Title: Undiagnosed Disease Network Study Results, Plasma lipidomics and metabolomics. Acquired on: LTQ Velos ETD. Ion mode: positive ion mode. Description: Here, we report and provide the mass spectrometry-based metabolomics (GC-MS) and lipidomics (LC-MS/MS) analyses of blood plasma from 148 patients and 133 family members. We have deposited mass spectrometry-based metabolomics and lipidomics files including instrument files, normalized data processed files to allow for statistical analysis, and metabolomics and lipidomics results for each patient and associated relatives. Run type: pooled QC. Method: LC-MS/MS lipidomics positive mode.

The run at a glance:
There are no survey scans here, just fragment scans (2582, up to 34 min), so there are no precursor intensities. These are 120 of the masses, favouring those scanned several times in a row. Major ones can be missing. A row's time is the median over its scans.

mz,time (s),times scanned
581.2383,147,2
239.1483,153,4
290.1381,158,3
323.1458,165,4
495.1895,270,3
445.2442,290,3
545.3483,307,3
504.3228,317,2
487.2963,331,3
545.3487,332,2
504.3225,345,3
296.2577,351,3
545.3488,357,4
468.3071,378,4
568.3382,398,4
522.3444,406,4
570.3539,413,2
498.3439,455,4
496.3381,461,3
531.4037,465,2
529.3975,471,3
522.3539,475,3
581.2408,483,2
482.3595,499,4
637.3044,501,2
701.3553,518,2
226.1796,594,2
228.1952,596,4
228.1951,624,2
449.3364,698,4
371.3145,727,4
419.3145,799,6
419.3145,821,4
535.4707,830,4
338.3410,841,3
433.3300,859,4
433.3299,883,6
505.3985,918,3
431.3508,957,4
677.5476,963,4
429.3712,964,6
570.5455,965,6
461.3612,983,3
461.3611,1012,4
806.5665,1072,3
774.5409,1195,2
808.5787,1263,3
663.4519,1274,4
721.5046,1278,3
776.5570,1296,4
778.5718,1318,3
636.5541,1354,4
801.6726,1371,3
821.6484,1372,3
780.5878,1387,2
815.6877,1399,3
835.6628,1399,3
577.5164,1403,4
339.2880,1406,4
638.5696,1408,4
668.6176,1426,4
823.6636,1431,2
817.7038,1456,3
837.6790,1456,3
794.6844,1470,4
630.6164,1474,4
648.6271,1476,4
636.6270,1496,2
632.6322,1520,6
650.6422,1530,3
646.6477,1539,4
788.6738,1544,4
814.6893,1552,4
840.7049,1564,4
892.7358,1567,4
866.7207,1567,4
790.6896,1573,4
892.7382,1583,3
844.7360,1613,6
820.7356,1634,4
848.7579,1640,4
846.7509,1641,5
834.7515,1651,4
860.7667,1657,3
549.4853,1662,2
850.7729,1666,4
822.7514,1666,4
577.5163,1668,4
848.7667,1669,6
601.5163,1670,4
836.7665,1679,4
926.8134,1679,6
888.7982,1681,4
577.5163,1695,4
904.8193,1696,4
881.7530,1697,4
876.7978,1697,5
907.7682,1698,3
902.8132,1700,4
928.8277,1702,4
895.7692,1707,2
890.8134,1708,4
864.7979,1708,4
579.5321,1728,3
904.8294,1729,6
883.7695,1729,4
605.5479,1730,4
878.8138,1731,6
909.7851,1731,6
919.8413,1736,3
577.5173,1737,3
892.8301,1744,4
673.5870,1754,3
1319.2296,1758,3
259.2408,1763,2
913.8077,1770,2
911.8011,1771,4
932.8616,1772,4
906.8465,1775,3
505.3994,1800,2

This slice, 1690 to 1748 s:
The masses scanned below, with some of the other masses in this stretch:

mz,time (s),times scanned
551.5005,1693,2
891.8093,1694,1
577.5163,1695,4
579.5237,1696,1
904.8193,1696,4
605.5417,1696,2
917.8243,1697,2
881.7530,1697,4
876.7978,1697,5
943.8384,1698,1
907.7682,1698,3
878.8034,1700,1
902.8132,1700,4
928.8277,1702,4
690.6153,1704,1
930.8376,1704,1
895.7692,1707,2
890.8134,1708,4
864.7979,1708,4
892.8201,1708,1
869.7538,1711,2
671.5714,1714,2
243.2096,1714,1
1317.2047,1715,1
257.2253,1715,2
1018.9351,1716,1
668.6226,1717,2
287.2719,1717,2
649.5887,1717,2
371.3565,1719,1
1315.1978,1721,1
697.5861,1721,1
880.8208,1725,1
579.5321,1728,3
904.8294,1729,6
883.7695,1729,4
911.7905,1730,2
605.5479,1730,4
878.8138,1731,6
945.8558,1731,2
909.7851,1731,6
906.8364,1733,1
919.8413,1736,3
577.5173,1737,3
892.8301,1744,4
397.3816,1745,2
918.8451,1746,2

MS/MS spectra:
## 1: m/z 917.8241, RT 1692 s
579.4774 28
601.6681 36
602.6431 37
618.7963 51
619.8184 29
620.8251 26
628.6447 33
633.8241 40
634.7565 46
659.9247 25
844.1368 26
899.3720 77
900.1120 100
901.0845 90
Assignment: Ion formula probably C57H109N2O6+. This ion alone may not settle the call.

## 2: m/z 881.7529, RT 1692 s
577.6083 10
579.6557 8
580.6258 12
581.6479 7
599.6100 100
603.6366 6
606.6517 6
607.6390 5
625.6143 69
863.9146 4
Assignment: Ion C55H102NaO6+, likely [M+Na]+ of C55H102O6; structure open. Likely class: Glycerolipids. This scan alone may not settle the call.
Peaks: 607.6390 C41H83O2+

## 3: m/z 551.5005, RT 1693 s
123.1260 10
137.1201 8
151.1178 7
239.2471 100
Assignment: Composition C35H67O4+; not identified further. This scan alone may not settle the call.

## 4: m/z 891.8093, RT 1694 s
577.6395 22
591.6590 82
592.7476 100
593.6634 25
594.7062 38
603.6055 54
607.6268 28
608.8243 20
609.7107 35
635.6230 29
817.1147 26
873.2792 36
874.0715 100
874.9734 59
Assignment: Ion formula probably C55H107N2O6+. This ion alone may not settle the call.

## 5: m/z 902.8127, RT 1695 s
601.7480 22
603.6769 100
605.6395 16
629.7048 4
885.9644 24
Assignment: Ion formula probably C57H108NO6+.
Peaks: 603.6769 C43H87+

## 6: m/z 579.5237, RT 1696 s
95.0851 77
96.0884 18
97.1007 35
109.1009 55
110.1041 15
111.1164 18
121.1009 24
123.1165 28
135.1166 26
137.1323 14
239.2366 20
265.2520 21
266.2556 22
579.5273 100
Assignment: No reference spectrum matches. Tentative formulas, best first: C39H67N2O+ 0.13. By mass alone: 137.1323 C10H17+, 135.1166 C10H15+, 123.1165 C9H15+, 121.1009 C9H13+, 111.1164 C8H15+, 109.1009 C8H13+, 97.1007 C7H13+, 95.0851 C7H11+.

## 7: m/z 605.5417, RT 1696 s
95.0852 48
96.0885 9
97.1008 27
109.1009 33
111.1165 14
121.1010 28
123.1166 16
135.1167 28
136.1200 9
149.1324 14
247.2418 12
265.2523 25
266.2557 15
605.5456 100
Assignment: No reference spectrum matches. Formula: undetermined. By mass alone: 149.1324 C11H17+, 135.1167 C10H15+, 123.1166 C9H15+, 121.1010 C9H13+, 111.1165 C8H15+, 109.1009 C8H13+, 97.1008 C7H13+, 95.0852 C7H11+.

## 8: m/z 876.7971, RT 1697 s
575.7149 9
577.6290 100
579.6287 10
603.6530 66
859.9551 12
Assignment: Elutes with scan 2, and together they fit one molecule, C55H102O6, as [M+Na]+ there and [M+NH4]+ here. So this ion is probably C55H106NO6+.
Peaks: 577.6290 C40H81O+

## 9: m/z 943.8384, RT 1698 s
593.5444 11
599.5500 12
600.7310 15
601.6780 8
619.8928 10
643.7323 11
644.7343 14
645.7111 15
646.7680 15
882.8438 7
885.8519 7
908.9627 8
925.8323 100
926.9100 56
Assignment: Ion formula probably C59H111N2O6+. This ion alone may not settle the call.

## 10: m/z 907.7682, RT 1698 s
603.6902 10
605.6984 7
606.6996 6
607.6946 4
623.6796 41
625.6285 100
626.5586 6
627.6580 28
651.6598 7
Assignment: Ion C57H104NaO6+, likely [M+Na]+ of C57H104O6; structure open. Likely class: Glycerolipids. This scan alone may not settle the call.
Peaks: 625.6285 C44H81O+

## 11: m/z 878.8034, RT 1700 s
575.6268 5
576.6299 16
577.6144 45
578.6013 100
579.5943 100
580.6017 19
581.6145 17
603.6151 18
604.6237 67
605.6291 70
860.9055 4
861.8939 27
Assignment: Ion formula probably C55H106NO6+. What was isolated is the M+2 isotope of that ion.

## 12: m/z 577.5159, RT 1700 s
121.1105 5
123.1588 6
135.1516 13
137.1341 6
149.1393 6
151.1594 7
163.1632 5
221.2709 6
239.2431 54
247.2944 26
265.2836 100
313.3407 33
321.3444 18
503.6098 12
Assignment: Ion formula probably C37H69O4+. This scan alone may not settle the call.

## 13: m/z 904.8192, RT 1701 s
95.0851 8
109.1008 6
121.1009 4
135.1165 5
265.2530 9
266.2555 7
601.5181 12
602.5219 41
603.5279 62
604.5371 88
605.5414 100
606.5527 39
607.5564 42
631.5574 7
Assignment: Composition C57H108NO6+; not identified further. What was isolated is the M+2 isotope of that ion.

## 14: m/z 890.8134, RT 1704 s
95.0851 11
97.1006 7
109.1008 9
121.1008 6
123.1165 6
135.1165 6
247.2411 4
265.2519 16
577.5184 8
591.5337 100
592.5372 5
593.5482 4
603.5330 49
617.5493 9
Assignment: Lipid: TG 53:2 (C56H104O6, [M+NH4]+). Sum composition; the individual chains are not resolved.
Peaks: 95.0851 C7H11+; 97.1006 C7H13+; 109.1008 C8H13+; 121.1008 C9H13+; 123.1165 C9H15+; 135.1165 C10H15+; 247.2411 C18H31+; 265.2519 C18H33O+; 577.5184 C37H69O4+; 591.5337 C38H71O4+; 593.5482 C38H73O4+; 603.5330 C39H71O4+; 617.5493 C40H73O4+

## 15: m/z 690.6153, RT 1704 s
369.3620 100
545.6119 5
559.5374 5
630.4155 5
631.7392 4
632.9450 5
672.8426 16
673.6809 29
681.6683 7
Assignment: Ion formula probably C47H80NO2+. This scan alone may not settle the call.

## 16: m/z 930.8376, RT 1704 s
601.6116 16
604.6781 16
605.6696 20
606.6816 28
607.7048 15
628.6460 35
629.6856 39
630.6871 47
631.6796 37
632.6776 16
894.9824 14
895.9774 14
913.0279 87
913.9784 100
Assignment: Ion formula probably C59H110NO6+. What was isolated is the M+2 isotope of that ion.

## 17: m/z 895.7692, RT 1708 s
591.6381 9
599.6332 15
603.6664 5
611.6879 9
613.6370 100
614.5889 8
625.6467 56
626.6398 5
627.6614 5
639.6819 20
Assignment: Comes out with scan 14, and the two masses fit one molecule, C56H104O6, as [M+NH4]+ there and [M+Na]+ here. That would make the ion C56H104NaO6+.

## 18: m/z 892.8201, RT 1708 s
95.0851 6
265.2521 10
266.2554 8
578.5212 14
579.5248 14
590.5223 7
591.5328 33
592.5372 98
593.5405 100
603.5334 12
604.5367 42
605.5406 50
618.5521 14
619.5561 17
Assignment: Composition C56H108NO6+; not identified further. What was isolated is the M+2 isotope of that ion.

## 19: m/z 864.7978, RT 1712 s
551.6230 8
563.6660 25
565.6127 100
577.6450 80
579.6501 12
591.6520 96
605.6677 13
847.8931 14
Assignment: Composition C54H106NO6+; not identified further. This scan alone may not settle the call.

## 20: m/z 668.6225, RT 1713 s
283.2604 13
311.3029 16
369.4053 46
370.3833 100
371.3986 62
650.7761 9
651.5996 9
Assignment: Ion formula probably C45H80NO2+. What was isolated is the M+2 isotope of that ion.

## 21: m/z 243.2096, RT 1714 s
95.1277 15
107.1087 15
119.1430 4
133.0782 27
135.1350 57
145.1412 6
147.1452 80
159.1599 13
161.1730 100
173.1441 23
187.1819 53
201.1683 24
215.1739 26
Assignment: Composition C18H27+; not identified further. This scan alone may not settle the call. Some main peaks are unassigned, so the spectrum may be mixed.

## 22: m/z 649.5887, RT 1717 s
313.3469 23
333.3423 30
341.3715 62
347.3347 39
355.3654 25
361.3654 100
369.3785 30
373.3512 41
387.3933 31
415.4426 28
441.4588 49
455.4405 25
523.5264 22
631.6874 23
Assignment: Ion formula probably C45H77O2+. This scan alone may not settle the call. Some main peaks are unassigned, so the spectrum may be mixed.

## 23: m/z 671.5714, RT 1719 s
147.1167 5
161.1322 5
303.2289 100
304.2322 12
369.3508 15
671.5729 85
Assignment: C45H76O2, [M+Na]+: CE 18:2 or an isomer (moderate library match). Belongs to cholesteryl ester.
Peaks: 161.1322 C12H17+; 303.2289 C18H32NaO2+; 369.3508 C27H45+; 671.5729 C45H76NaO2+ (precursor)

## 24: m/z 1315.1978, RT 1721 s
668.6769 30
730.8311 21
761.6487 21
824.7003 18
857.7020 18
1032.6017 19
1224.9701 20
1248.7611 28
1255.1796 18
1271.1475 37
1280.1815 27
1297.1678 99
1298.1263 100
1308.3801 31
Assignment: Composition C90H156NO4+; not identified further. This ion alone may not settle the call.

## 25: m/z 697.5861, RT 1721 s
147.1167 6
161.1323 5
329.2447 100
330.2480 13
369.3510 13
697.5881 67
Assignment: Ion C47H78NaO2+, likely [M+Na]+ of C47H78O2; structure open. Likely class: Steroids and steroid derivatives.
Peaks: 147.1167 C11H15+; 161.1323 C12H17+; 329.2447 C20H34NaO2+; 369.3510 C27H45+; 697.5881 C47H78NaO2+ (precursor)

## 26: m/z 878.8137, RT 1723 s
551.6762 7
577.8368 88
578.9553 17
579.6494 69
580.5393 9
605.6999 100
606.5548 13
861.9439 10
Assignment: Ion formula probably C55H108NO6+. This scan alone may not settle the call.

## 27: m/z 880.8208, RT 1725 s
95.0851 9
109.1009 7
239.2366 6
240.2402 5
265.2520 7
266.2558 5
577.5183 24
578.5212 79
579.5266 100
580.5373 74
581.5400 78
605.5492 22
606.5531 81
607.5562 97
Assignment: Composition C55H108NO6+; not identified further. What was isolated is the M+2 isotope of that ion.

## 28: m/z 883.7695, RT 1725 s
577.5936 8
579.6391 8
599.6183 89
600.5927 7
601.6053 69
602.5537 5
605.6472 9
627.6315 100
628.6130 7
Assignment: Composition C55H104NaO6+; not identified further. This scan alone may not settle the call.

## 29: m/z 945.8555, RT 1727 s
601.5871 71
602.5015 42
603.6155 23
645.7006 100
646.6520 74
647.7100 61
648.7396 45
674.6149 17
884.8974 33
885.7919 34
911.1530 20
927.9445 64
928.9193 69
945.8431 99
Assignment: Ion formula probably C59H113N2O6+. This ion alone may not settle the call.

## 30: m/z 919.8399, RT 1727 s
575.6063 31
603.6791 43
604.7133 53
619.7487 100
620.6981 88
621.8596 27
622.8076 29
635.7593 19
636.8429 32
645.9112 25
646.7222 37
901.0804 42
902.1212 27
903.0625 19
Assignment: Ion formula probably C57H111N2O6+. This ion alone may not settle the call.

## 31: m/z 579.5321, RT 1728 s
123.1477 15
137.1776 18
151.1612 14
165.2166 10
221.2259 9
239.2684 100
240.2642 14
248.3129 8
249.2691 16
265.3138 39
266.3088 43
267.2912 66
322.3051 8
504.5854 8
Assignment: Composition C37H71O4+; not identified further. This scan alone may not settle the call.

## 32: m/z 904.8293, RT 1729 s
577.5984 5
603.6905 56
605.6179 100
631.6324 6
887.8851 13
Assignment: Ion formula probably C57H110NO6+. This scan alone may not settle the call.

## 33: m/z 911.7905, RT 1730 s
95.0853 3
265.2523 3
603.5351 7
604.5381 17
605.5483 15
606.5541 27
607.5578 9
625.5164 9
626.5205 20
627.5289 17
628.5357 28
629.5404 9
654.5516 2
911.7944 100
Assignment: Ion formula probably C57H106NaO6+.

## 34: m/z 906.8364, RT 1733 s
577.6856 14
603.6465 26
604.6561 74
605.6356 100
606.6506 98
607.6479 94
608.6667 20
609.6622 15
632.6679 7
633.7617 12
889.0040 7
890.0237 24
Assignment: Ion formula probably C57H110NO6+. What was isolated is the M+2 isotope of that ion.

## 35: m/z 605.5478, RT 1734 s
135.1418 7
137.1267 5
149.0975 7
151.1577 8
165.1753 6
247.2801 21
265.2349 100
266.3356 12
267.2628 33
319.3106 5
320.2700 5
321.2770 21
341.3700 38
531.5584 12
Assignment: Composition C39H73O4+; not identified further. This scan alone may not settle the call.

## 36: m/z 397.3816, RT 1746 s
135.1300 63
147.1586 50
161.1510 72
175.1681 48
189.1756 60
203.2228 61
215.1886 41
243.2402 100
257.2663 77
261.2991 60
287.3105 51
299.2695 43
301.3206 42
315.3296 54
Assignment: Ion formula probably C29H49+. This scan alone may not settle the call. Some main peaks are unassigned, so the spectrum may be mixed.

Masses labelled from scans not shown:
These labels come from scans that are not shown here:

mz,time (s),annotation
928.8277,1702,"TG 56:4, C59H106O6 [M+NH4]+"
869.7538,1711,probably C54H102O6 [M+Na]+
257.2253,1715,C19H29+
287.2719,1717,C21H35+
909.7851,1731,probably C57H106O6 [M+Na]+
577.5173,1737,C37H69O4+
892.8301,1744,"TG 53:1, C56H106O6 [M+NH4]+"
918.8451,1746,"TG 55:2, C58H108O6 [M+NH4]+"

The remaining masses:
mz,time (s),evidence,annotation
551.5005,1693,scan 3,probably C35H67O4+
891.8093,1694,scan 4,tentatively C55H107N2O6+
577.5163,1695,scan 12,tentatively C37H69O4+
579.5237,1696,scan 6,unlabelled
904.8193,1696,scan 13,perhaps an isotope peak of C57H108NO6+
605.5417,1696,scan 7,unlabelled
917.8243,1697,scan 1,tentatively C57H109N2O6+
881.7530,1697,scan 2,probably C55H102O6 [M+Na]+
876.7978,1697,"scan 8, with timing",probably [M+NH4]+ of the molecule that gives 881.7530 (C55H102O6)
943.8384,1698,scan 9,tentatively C59H111N2O6+
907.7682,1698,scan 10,probably C57H104O6 [M+Na]+
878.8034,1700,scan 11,perhaps an isotope peak of C55H106NO6+
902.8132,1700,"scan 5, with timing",probably [M+NH4]+ of the molecule that gives 907.7682 (C57H104O6)
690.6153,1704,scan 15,tentatively C47H80NO2+
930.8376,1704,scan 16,perhaps an isotope peak of C59H110NO6+
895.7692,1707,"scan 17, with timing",probably [M+Na]+ of the molecule that gives 890.8134 (TG 53:2)
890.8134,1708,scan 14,"TG 53:2, C56H104O6 [M+NH4]+"
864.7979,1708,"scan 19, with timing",probably [M+NH4]+ of the molecule that gives 869.7538 (C54H102O6)
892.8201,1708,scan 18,perhaps an isotope peak of C56H108NO6+
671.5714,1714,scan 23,"tentatively CE 18:2 or an isomer, C45H76O2 [M+Na]+"
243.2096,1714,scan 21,probably C18H27+ (the spectrum may be mixed)
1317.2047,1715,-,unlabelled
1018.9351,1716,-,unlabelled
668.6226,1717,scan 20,perhaps an isotope peak of C45H80NO2+
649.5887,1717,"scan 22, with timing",probably [M+H]+ of the molecule that gives 671.5714 (tentatively CE 18:2 or an isomer)
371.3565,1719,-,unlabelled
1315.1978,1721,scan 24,probably C90H156NO4+
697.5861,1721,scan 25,probably C47H78O2 [M+Na]+
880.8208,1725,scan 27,perhaps an isotope peak of C55H108NO6+
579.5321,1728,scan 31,probably C37H71O4+
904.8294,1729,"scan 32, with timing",probably [M+NH4]+ of the molecule that gives 909.7851 (C57H106O6)
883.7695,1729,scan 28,probably C55H104NaO6+
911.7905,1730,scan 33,perhaps an isotope peak of C57H106NaO6+
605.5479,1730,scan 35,probably C39H73O4+
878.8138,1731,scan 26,tentatively C55H108NO6+
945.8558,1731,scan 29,tentatively C59H113N2O6+
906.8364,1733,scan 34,perhaps an isotope peak of C57H110NO6+
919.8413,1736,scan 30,tentatively C57H111N2O6+
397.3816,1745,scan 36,tentatively C29H49+ (the spectrum may be mixed)

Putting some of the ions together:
- At 1697 s, 2 masses probably come from one molecule, C55H102O6: 881.7530 [M+Na]+ and 876.7978 [M+NH4]+.
- At 1698 s, 2 masses probably come from one molecule, C57H104O6: 907.7682 [M+Na]+ and 902.8132 [M+NH4]+.
- At 1708 s, 2 masses probably come from one molecule, TG 53:2 (C56H104O6): 890.8134 [M+NH4]+ and 895.7692 [M+Na]+.
- At 1711 s, 2 masses probably come from one molecule, C54H102O6: 869.7538 [M+Na]+ and 864.7979 [M+NH4]+.
- At 1714 s, 2 masses probably come from one molecule, tentatively CE 18:2 or an isomer (C45H76O2): 671.5714 [M+Na]+ and 649.5887 [M+H]+.
- At 1731 s, 2 masses probably come from one molecule, C57H106O6: 909.7851 [M+Na]+ and 904.8294 [M+NH4]+.